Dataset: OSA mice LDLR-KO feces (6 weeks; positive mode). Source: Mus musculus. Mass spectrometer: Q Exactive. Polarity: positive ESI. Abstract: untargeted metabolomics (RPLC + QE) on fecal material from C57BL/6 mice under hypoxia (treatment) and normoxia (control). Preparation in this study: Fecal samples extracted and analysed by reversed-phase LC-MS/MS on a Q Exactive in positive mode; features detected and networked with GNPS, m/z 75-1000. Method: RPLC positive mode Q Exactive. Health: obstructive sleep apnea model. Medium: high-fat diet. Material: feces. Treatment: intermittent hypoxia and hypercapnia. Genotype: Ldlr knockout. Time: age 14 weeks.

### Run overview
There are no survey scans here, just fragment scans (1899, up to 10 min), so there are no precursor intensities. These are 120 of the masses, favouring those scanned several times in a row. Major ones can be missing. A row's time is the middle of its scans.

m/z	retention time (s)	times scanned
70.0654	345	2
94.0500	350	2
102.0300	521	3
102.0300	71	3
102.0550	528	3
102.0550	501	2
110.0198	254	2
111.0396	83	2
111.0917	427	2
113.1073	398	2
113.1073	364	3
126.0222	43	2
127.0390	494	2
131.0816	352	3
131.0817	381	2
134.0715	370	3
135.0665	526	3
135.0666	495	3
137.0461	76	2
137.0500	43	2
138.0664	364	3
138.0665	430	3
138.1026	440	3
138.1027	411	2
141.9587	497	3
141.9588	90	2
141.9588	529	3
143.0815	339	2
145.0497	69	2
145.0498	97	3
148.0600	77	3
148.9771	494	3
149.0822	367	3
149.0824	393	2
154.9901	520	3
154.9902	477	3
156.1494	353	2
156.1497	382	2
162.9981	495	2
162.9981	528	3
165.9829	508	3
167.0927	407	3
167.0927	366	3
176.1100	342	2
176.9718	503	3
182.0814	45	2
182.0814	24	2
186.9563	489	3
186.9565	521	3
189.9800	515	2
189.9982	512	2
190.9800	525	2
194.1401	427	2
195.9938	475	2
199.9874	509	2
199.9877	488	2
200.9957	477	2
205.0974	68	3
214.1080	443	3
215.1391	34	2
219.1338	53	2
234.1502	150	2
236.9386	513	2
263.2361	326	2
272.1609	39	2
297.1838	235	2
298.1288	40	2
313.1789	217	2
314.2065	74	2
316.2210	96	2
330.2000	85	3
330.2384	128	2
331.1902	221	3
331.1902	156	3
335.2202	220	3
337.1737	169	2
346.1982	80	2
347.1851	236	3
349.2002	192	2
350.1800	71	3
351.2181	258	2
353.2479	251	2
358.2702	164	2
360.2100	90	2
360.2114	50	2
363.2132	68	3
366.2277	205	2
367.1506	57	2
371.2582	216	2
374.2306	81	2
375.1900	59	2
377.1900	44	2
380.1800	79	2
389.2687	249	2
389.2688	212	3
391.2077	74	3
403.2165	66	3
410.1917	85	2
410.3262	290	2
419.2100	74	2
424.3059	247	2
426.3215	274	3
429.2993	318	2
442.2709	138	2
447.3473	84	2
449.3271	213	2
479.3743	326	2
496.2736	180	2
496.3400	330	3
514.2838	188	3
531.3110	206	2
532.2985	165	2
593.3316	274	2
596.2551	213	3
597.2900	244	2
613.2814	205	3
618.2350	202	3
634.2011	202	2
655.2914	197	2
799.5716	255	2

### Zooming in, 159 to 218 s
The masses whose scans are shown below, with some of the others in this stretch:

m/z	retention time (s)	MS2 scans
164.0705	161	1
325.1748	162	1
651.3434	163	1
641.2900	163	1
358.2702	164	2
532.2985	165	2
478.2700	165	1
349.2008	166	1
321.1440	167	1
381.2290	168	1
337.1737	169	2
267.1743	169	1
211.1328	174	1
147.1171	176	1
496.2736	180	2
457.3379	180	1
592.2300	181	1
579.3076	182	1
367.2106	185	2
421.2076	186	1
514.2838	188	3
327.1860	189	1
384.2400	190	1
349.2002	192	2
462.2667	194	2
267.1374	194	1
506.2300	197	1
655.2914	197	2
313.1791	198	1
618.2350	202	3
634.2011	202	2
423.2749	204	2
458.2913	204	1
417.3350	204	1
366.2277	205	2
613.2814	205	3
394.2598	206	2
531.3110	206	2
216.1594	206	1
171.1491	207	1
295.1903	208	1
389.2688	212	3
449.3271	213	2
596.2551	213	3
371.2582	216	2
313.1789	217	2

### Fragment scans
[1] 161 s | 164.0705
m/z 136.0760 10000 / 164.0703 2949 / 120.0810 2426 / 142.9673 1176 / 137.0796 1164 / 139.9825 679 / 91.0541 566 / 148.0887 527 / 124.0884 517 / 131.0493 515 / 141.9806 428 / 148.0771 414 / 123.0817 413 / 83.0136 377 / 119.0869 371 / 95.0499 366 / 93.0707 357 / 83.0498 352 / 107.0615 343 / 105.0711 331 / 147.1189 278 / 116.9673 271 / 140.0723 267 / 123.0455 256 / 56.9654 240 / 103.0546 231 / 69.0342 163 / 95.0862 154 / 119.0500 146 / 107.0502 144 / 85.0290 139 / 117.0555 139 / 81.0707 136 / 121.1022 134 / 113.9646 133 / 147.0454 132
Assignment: Tentatively Tyrosine, NC(Cc1ccc(O)cc1)C(=O)O or a related isomer (C9H11NO3, [M+H-H2O]+). Confidence 0.57.
Peak formulas, by exact mass: m/z 91.0541 C7H7+ (loss of C2H3NO2); m/z 120.0810 C8H10N+ (loss of CO2); m/z 136.0760 C8H10NO+ (loss of CO); m/z 164.0703 C9H10NO2+ (precursor)
Ranked candidates for C9H11NO3 [M+H-H2O]+: Tyrosine, NC(Cc1ccc(O)cc1)C(=O)O: 0.07; 3-Hydroxyphenylalanine, NC(Cc1cccc(O)c1)C(=O)O: 0.03; none of these: 0.90

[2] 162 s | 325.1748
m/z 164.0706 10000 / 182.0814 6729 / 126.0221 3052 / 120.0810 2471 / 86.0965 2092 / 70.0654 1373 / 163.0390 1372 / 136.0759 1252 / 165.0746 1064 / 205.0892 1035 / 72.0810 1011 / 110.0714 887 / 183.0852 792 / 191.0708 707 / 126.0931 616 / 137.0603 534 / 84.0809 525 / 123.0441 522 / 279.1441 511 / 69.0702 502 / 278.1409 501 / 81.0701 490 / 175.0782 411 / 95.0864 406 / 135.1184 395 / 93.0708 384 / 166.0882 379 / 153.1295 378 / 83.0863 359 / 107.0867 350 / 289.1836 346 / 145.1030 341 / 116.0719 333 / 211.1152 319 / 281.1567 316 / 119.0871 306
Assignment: Tentative composition C16H25N2O5+. The call may need more than this one scan. Confidence 0.64.
Peak formulas, by exact mass: m/z 69.0702 C5H9+; m/z 70.0654 C4H8N+; m/z 72.0810 C4H10N+; m/z 81.0701 C6H9+; m/z 84.0809 C5H10N+; m/z 86.0965 C5H12N+; m/z 95.0864 C7H11+; m/z 120.0810 C8H10N+; m/z 123.0441 C7H7O2+; m/z 136.0759 C8H10NO+; m/z 137.0603 C8H9O2+; m/z 163.0390 C9H7O3+; m/z 164.0706 C9H10NO2+; m/z 182.0814 C9H12NO3+; m/z 191.0708 C11H11O3+; m/z 205.0892 C15H11N+•

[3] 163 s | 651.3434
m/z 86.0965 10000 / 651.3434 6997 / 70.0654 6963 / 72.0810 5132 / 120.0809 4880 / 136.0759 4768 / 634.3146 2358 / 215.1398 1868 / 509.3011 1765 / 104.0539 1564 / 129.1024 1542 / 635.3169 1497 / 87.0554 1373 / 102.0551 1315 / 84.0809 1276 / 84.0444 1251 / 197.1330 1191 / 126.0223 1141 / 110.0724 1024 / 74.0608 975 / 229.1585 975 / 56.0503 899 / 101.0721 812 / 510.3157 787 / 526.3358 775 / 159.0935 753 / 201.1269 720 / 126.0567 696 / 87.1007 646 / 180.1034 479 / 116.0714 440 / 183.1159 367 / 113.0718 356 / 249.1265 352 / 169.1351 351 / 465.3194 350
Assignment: Losses from the precursor: NH3 to 634.3146. Fragments with one fitting formula: 120.0809 C8H10N+, 102.0551 C4H8NO2+, 101.0721 C4H9N2O+, 87.0554 C3H7N2O+, 86.0965 C5H12N+, 84.0809 C5H10N+, 84.0444 C4H6NO+, 74.0608 C3H8NO+, 72.0810 C4H10N+, 70.0654 C4H8N+, 56.0503 C3H6N+. Candidate ion formulas, none certain: C28H51N4O13+ 0.40; C40H47N2O6+ 0.23. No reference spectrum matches.

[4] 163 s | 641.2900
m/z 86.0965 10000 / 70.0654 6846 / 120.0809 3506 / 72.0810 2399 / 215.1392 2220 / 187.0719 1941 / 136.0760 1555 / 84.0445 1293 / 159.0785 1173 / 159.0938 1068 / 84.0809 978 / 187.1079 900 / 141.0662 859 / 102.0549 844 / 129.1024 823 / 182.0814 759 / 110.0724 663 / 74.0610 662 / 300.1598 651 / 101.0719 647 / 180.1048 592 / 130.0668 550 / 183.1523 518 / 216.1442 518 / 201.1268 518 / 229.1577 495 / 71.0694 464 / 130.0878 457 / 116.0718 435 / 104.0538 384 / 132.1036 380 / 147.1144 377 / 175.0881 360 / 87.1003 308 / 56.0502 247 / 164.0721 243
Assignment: Fragments with one fitting formula: 120.0809 C8H10N+, 102.0549 C4H8NO2+, 101.0719 C4H9N2O+, 86.0965 C5H12N+, 84.0809 C5H10N+, 84.0445 C4H6NO+, 74.0610 C3H8NO+, 72.0810 C4H10N+, 70.0654 C4H8N+. No confident formula. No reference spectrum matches.

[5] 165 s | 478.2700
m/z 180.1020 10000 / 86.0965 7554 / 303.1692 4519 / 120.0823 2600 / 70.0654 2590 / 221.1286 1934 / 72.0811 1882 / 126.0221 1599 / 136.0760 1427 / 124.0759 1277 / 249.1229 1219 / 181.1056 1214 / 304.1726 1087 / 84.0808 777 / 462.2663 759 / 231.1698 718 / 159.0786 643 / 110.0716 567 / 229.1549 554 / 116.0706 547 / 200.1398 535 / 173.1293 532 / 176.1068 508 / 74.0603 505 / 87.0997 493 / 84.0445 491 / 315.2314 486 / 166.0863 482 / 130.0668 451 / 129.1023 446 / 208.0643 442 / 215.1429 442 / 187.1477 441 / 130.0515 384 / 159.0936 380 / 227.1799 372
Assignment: Fragments with one fitting formula: 116.0706 C5H10NO2+, 86.0965 C5H12N+, 84.0808 C5H10N+, 74.0603 C3H8NO+, 72.0811 C4H10N+, 70.0654 C4H8N+. No confident formula. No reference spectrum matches.

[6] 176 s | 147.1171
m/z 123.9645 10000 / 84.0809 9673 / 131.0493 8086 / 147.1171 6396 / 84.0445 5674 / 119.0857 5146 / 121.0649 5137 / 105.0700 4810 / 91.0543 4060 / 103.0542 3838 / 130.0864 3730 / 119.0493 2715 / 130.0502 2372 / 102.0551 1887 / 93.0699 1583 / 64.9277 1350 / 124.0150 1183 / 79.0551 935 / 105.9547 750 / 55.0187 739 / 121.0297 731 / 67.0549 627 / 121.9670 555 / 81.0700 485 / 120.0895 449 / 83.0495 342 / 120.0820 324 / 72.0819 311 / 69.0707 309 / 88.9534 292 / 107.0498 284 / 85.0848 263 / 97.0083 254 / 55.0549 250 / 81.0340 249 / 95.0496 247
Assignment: Losses from the precursor: C2H4 to 119.0857, C3H6 to 105.0700, C4H8 to 91.0543. Fragments with one fitting formula: 119.0857 C9H11+, 105.0700 C8H9+, 103.0542 C8H7+, 93.0699 C7H9+, 91.0543 C7H7+, 79.0551 C6H7+, 67.0549 C5H7+. No confident formula. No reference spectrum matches.

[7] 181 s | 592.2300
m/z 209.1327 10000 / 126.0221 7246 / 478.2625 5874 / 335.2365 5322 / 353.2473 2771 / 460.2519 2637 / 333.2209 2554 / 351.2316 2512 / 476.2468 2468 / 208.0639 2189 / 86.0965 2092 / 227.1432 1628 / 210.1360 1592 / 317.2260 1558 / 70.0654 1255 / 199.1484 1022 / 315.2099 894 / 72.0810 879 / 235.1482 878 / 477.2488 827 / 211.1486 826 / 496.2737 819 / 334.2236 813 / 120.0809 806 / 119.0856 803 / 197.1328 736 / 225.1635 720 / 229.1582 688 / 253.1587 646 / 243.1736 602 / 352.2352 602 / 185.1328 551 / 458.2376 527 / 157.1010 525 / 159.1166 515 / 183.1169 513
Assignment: Fragments with one fitting formula: 159.1166 C12H15+, 157.1010 C12H13+, 120.0809 C8H10N+, 119.0856 C9H11+, 86.0965 C5H12N+, 72.0810 C4H10N+, 70.0654 C4H8N+. No confident formula. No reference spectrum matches.

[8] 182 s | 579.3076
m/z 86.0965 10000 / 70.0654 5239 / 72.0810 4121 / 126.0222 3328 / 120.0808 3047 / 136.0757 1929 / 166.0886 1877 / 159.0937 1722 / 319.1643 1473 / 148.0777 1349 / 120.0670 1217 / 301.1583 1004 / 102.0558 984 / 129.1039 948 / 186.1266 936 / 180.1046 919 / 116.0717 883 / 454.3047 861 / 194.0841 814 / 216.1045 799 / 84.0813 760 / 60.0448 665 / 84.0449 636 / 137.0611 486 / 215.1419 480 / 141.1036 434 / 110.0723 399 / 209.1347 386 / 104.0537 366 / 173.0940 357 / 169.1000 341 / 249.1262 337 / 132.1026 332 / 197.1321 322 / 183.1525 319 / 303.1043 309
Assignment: Fragments with one fitting formula: 120.0808 C8H10N+, 116.0717 C5H10NO2+, 102.0558 C4H8NO2+, 86.0965 C5H12N+, 84.0813 C5H10N+, 84.0449 C4H6NO+, 72.0810 C4H10N+, 70.0654 C4H8N+, 60.0448 C2H6NO+. No confident formula. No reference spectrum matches.

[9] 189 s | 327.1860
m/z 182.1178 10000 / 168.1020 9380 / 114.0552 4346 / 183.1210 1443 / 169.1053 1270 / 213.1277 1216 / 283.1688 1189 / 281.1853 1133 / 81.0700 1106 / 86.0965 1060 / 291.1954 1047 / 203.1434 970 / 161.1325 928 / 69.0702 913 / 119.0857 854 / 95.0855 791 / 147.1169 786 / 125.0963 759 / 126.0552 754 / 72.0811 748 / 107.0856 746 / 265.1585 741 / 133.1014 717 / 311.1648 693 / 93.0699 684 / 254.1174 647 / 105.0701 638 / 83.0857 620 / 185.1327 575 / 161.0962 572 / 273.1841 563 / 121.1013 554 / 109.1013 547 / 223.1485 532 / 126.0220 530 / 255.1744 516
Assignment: Fragments with one fitting formula: 161.1325 C12H17+, 147.1169 C11H15+, 133.1014 C10H13+, 121.1013 C9H13+, 119.0857 C9H11+, 114.0552 C5H8NO2+, 109.1013 C8H13+, 107.0856 C8H11+, 105.0701 C8H9+, 95.0855 C7H11+, 93.0699 C7H9+, 86.0965 C5H12N+, 83.0857 C6H11+, 81.0700 C6H9+, 72.0811 C4H10N+, 69.0702 C5H9+. No confident formula. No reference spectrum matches.

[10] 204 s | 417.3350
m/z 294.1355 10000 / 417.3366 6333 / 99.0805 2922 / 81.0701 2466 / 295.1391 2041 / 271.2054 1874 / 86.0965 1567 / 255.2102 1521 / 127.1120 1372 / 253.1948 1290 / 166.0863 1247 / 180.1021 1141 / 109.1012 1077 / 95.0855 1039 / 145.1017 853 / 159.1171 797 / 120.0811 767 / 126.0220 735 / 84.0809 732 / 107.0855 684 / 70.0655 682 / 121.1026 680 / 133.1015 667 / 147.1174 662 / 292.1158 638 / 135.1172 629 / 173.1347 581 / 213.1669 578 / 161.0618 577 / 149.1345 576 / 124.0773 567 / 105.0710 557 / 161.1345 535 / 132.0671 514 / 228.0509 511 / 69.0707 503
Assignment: Fragments with one fitting formula: 159.1171 C12H15+, 147.1174 C11H15+, 145.1017 C11H13+, 135.1172 C10H15+, 133.1015 C10H13+, 120.0811 C8H10N+, 109.1012 C8H13+, 107.0855 C8H11+, 105.0710 C8H9+, 95.0855 C7H11+, 86.0965 C5H12N+, 84.0809 C5H10N+, 81.0701 C6H9+, 70.0655 C4H8N+, 69.0707 C5H9+. No confident formula. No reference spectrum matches.

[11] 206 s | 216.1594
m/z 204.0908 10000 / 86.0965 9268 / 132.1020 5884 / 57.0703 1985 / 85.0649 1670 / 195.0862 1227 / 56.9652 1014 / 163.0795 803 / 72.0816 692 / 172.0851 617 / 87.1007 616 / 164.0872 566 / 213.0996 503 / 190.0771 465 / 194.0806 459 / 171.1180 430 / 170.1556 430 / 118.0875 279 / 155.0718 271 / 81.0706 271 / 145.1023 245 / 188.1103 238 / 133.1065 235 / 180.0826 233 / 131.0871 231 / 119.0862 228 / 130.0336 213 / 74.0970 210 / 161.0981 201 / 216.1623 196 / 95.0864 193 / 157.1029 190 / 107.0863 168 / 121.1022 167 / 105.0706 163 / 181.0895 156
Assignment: C11H22NO3+; most likely C11H21NO3 as [M+H]+. No structure assigned. Confidence 0.99. Likely class: Carboxylic acids and derivatives.
Peak formulas, by exact mass: m/z 57.0703 C4H9+; m/z 72.0816 C4H10N+; m/z 85.0649 C5H9O+; m/z 86.0965 C5H12N+; m/z 132.1020 C6H14NO2+ (loss of C5H8O)

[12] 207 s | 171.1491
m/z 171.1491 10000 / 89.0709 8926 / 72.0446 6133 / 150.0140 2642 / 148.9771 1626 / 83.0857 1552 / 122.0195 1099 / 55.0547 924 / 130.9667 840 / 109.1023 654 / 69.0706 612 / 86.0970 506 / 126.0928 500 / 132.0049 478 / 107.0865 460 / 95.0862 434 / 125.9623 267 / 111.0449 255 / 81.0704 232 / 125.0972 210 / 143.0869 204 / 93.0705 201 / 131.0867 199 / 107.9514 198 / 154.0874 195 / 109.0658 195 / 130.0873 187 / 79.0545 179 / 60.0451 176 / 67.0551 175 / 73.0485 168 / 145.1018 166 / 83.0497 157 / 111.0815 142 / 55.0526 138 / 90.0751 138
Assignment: [M+H]+ of C9H18N2O; best candidate, uncertain: 3-Cyclohexyl-1,1-dimethylurea, CN(C)C(=O)NC1CCCCC1. Confidence 0.62.
Peak formulas, by exact mass: m/z 55.0547 C4H7+; m/z 69.0706 C5H9+; m/z 72.0446 C3H6NO+ (loss of C6H13N); m/z 83.0857 C6H11+ (loss of C3H8N2O); m/z 86.0970 C5H12N+ (loss of C4H7NO); m/z 89.0709 C3H9N2O+ (loss of C6H10); m/z 95.0862 C7H11+ (loss of C2H8N2O); m/z 107.0865 C8H11+; m/z 109.1023 C8H13+ (loss of CH6N2O); m/z 171.1491 C9H19N2O+ (precursor)
Ranked candidates for C9H18N2O [M+H]+: 3-Cyclohexyl-1,1-dimethylurea, CN(C)C(=O)NC1CCCCC1: 0.62; none of these: 0.38

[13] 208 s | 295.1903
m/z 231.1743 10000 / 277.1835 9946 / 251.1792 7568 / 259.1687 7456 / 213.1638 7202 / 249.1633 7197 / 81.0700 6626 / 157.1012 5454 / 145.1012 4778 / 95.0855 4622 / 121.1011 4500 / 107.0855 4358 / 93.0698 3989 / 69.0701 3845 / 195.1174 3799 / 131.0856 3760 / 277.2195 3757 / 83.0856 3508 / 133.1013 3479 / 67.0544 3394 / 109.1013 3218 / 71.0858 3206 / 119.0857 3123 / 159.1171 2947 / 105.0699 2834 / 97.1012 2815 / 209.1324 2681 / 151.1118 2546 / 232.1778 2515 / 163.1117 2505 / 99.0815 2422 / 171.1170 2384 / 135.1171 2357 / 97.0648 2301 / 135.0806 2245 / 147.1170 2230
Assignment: Losses from the precursor: 2 H2O to 259.1687, CH2O2 + H2O to 231.1743. Fragments with one fitting formula: 159.1171 C12H15+, 147.1170 C11H15+, 145.1012 C11H13+, 135.1171 C10H15+, 133.1013 C10H13+, 131.0856 C10H11+, 121.1011 C9H13+, 119.0857 C9H11+, 109.1013 C8H13+, 107.0855 C8H11+, 105.0699 C8H9+, 99.0815 C6H11O+, 97.1012 C7H13+, 95.0855 C7H11+, 93.0698 C7H9+, 83.0856 C6H11+, 81.0700 C6H9+, 71.0858 C5H11+, 69.0701 C5H9+, 67.0544 C5H7+. No confident formula. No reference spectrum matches.

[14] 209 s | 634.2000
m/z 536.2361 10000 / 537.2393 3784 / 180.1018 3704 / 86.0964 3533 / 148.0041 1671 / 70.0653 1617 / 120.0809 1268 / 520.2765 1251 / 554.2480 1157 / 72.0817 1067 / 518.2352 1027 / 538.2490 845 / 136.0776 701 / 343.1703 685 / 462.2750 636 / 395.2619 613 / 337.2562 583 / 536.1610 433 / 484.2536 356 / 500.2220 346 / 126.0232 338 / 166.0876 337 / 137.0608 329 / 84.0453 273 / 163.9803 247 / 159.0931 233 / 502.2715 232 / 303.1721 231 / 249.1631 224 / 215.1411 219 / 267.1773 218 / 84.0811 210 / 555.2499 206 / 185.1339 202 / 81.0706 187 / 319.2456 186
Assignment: Fragments with one fitting formula: 120.0809 C8H10N+, 86.0964 C5H12N+, 72.0817 C4H10N+, 70.0653 C4H8N+. No confident formula. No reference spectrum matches.

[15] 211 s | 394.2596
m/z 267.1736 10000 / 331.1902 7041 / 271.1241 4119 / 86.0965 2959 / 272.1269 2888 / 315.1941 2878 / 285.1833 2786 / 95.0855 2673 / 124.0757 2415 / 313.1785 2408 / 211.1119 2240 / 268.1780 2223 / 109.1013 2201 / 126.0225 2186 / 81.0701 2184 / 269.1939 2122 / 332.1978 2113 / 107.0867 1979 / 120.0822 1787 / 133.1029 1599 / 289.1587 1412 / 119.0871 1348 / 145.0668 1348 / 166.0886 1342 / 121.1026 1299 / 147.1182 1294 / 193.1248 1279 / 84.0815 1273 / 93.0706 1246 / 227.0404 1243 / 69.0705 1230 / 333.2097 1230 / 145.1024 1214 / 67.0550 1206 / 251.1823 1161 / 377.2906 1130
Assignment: The ion is C22H36NO5+. A better scan would help confirm this. Confidence 0.96.
Peak formulas, by exact mass: m/z 67.0550 C5H7+; m/z 69.0705 C5H9+; m/z 81.0701 C6H9+; m/z 93.0706 C7H9+; m/z 95.0855 C7H11+; m/z 107.0867 C8H11+; m/z 109.1013 C8H13+; m/z 211.1119 C15H15O+; m/z 267.1736 C19H23O+; m/z 285.1833 C19H25O2+; m/z 313.1785 C20H25O3+; m/z 315.1941 C20H27O3+; m/z 331.1902 C20H27O4+; m/z 332.1978 C20H28O4+•

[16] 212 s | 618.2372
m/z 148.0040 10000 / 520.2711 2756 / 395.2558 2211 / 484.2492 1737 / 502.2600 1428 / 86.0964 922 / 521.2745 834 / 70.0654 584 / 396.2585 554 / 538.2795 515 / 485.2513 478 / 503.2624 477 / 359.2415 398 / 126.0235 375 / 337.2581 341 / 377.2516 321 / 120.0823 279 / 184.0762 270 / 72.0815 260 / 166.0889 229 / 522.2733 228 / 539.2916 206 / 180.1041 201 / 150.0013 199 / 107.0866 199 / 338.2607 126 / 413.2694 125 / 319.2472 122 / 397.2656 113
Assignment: Tentatively 3-Sulfocholyltaurine, CC(CCC(=O)NCCS(=O)(=O)O)C1CCC2C3C(O)CC4CC(OS(=O)(=O)O)CCC4(C)C3CC(O)C12C or a related isomer (C26H45NO10S2, [M+Na]+). Confidence 0.52. Likely class: Steroids and steroid derivatives.
Peak formulas, by exact mass: m/z 70.0654 C4H8N+; m/z 86.0964 C5H12N+; m/z 520.2711 C26H43NNaO6S+ (loss of H2O4S); m/z 538.2795 C26H45NNaO7S+ (loss of SO3)
Ranked candidates for C26H45NO10S2 [M+Na]+: 3-Sulfocholyltaurine, CC(CCC(=O)NCCS(=O)(=O)O)C1CCC2C3C(O)CC4CC(OS(=O)(=O)O)CCC4(C)C3CC(O)C12C: 0.14; CC(CCC(=O)NCCS(=O)(=O)O)C1CCC2C3C(OS(=O)(=O)O)CC4CC(O)CCC4(C)C3CC(O)C12C: 0.09; CC(CCC(=O)NCCS(=O)(=O)O)C1CCC2C3C(OS(=O)(=O)O)C(O)C4CC(O)CCC4(C)C3CCC12C: 0.07; none of these: 0.70

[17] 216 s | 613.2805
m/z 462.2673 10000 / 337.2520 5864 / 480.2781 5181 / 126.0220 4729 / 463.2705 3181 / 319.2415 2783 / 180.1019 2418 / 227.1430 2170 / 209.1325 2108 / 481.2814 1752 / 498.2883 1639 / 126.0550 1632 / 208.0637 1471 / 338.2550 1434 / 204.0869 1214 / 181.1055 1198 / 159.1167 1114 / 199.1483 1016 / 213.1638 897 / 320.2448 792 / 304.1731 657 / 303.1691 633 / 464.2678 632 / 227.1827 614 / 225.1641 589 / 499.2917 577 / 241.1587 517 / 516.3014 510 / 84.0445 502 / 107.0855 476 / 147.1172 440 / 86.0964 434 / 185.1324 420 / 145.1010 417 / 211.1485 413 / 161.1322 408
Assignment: Elutes with scan 16, and the two masses fit one molecule, C26H45NO10S2, as [M+Na]+ there and [M+NH4]+ here. Tentatively 3-Sulfocholyltaurine, CC(CCC(=O)NCCS(=O)(=O)O)C1CCC2C3C(O)CC4CC(OS(=O)(=O)O)CCC4(C)C3CC(O)C12C or a related isomer (C26H45NO10S2, [M+NH4]+). Confidence 0.52. Likely class: Steroids and steroid derivatives.
Peak formulas, by exact mass: m/z 84.0445 C4H6NO+; m/z 86.0964 C5H12N+; m/z 107.0855 C8H11+; m/z 126.0220 C2H8NO3S+; m/z 126.0550 C6H8NO2+; m/z 145.1010 C11H13+; m/z 147.1172 C11H15+; m/z 159.1167 C12H15+; m/z 161.1322 C12H17+; m/z 180.1019 C10H14NO2+; m/z 185.1324 C14H17+; m/z 199.1483 C15H19+; m/z 208.0637 C7H14NO4S+; m/z 211.1485 C16H19+; m/z 213.1638 C16H21+; m/z 225.1641 C17H21+; m/z 227.1430 C16H19O+; m/z 227.1827 C14H27S+; m/z 241.1587 C17H21O+; m/z 303.1691 C17H23N2O3+; m/z 304.1731 C18H26NOS+; m/z 462.2673 C22H40NO9+; m/z 498.2883 C23H48NO6S2+; m/z 516.3014 C26H46NO7S+ (loss of H3NO3S)
Ranked candidates for C26H45NO10S2 [M+NH4]+: 3-Sulfocholyltaurine, CC(CCC(=O)NCCS(=O)(=O)O)C1CCC2C3C(O)CC4CC(OS(=O)(=O)O)CCC4(C)C3CC(O)C12C: 0.28; CC(CCC(=O)NCCS(=O)(=O)O)C1CCC2C3C(OS(=O)(=O)O)CC4CC(O)CCC4(C)C3CC(O)C12C: 0.14; CC(CCC(=O)NCCS(=O)(=O)O)C1CCC2C3C(O)CC4CC(O)CCC4(C)C3CC(OS(=O)(=O)O)C12C (in silico): 0.03; none of these: 0.55

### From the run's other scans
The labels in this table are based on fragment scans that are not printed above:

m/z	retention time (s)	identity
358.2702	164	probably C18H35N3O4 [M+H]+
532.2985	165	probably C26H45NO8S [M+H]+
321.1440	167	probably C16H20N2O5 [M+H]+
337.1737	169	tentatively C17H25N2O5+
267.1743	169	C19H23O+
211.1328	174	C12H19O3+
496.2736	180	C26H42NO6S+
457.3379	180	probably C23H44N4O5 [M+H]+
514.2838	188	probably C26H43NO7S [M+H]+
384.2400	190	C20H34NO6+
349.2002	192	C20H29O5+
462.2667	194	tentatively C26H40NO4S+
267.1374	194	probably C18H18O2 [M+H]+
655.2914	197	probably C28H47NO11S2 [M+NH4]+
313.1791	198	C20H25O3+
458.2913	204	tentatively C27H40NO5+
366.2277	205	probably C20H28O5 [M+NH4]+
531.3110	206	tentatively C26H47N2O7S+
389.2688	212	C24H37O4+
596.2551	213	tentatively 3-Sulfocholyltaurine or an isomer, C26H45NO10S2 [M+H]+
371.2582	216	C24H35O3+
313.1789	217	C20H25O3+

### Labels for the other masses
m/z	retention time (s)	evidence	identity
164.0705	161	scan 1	tentatively Tyrosine or an isomer, C9H11NO3 [M+H-H2O]+
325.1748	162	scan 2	tentatively C16H25N2O5+
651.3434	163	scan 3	no label
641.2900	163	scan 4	no label
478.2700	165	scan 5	no label
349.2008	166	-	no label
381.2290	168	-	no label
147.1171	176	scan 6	no label
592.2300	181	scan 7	no label
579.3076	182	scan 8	no label
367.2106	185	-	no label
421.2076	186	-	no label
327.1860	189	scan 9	no label
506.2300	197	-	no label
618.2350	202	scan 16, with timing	probably [M+Na]+ of the molecule that gives 613.2814 (tentatively 3-Sulfocholyltaurine or an isomer)
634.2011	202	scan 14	no label
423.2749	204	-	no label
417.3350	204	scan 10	no label
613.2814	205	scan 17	tentatively 3-Sulfocholyltaurine or an isomer, C26H45NO10S2 [M+NH4]+
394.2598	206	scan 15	probably C22H36NO5+
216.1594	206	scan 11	probably C11H21NO3 [M+H]+
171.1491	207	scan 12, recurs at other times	tentatively 3-Cyclohexyl-1,1-dimethylurea, C9H18N2O [M+H]+ (perhaps background, or a peak's tail)
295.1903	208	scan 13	no label
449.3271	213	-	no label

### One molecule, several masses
- At 205 s, 2 masses probably come from one molecule, tentatively 3-Sulfocholyltaurine or an isomer (C26H45NO10S2): 613.2814 [M+NH4]+ and 618.2350 [M+Na]+.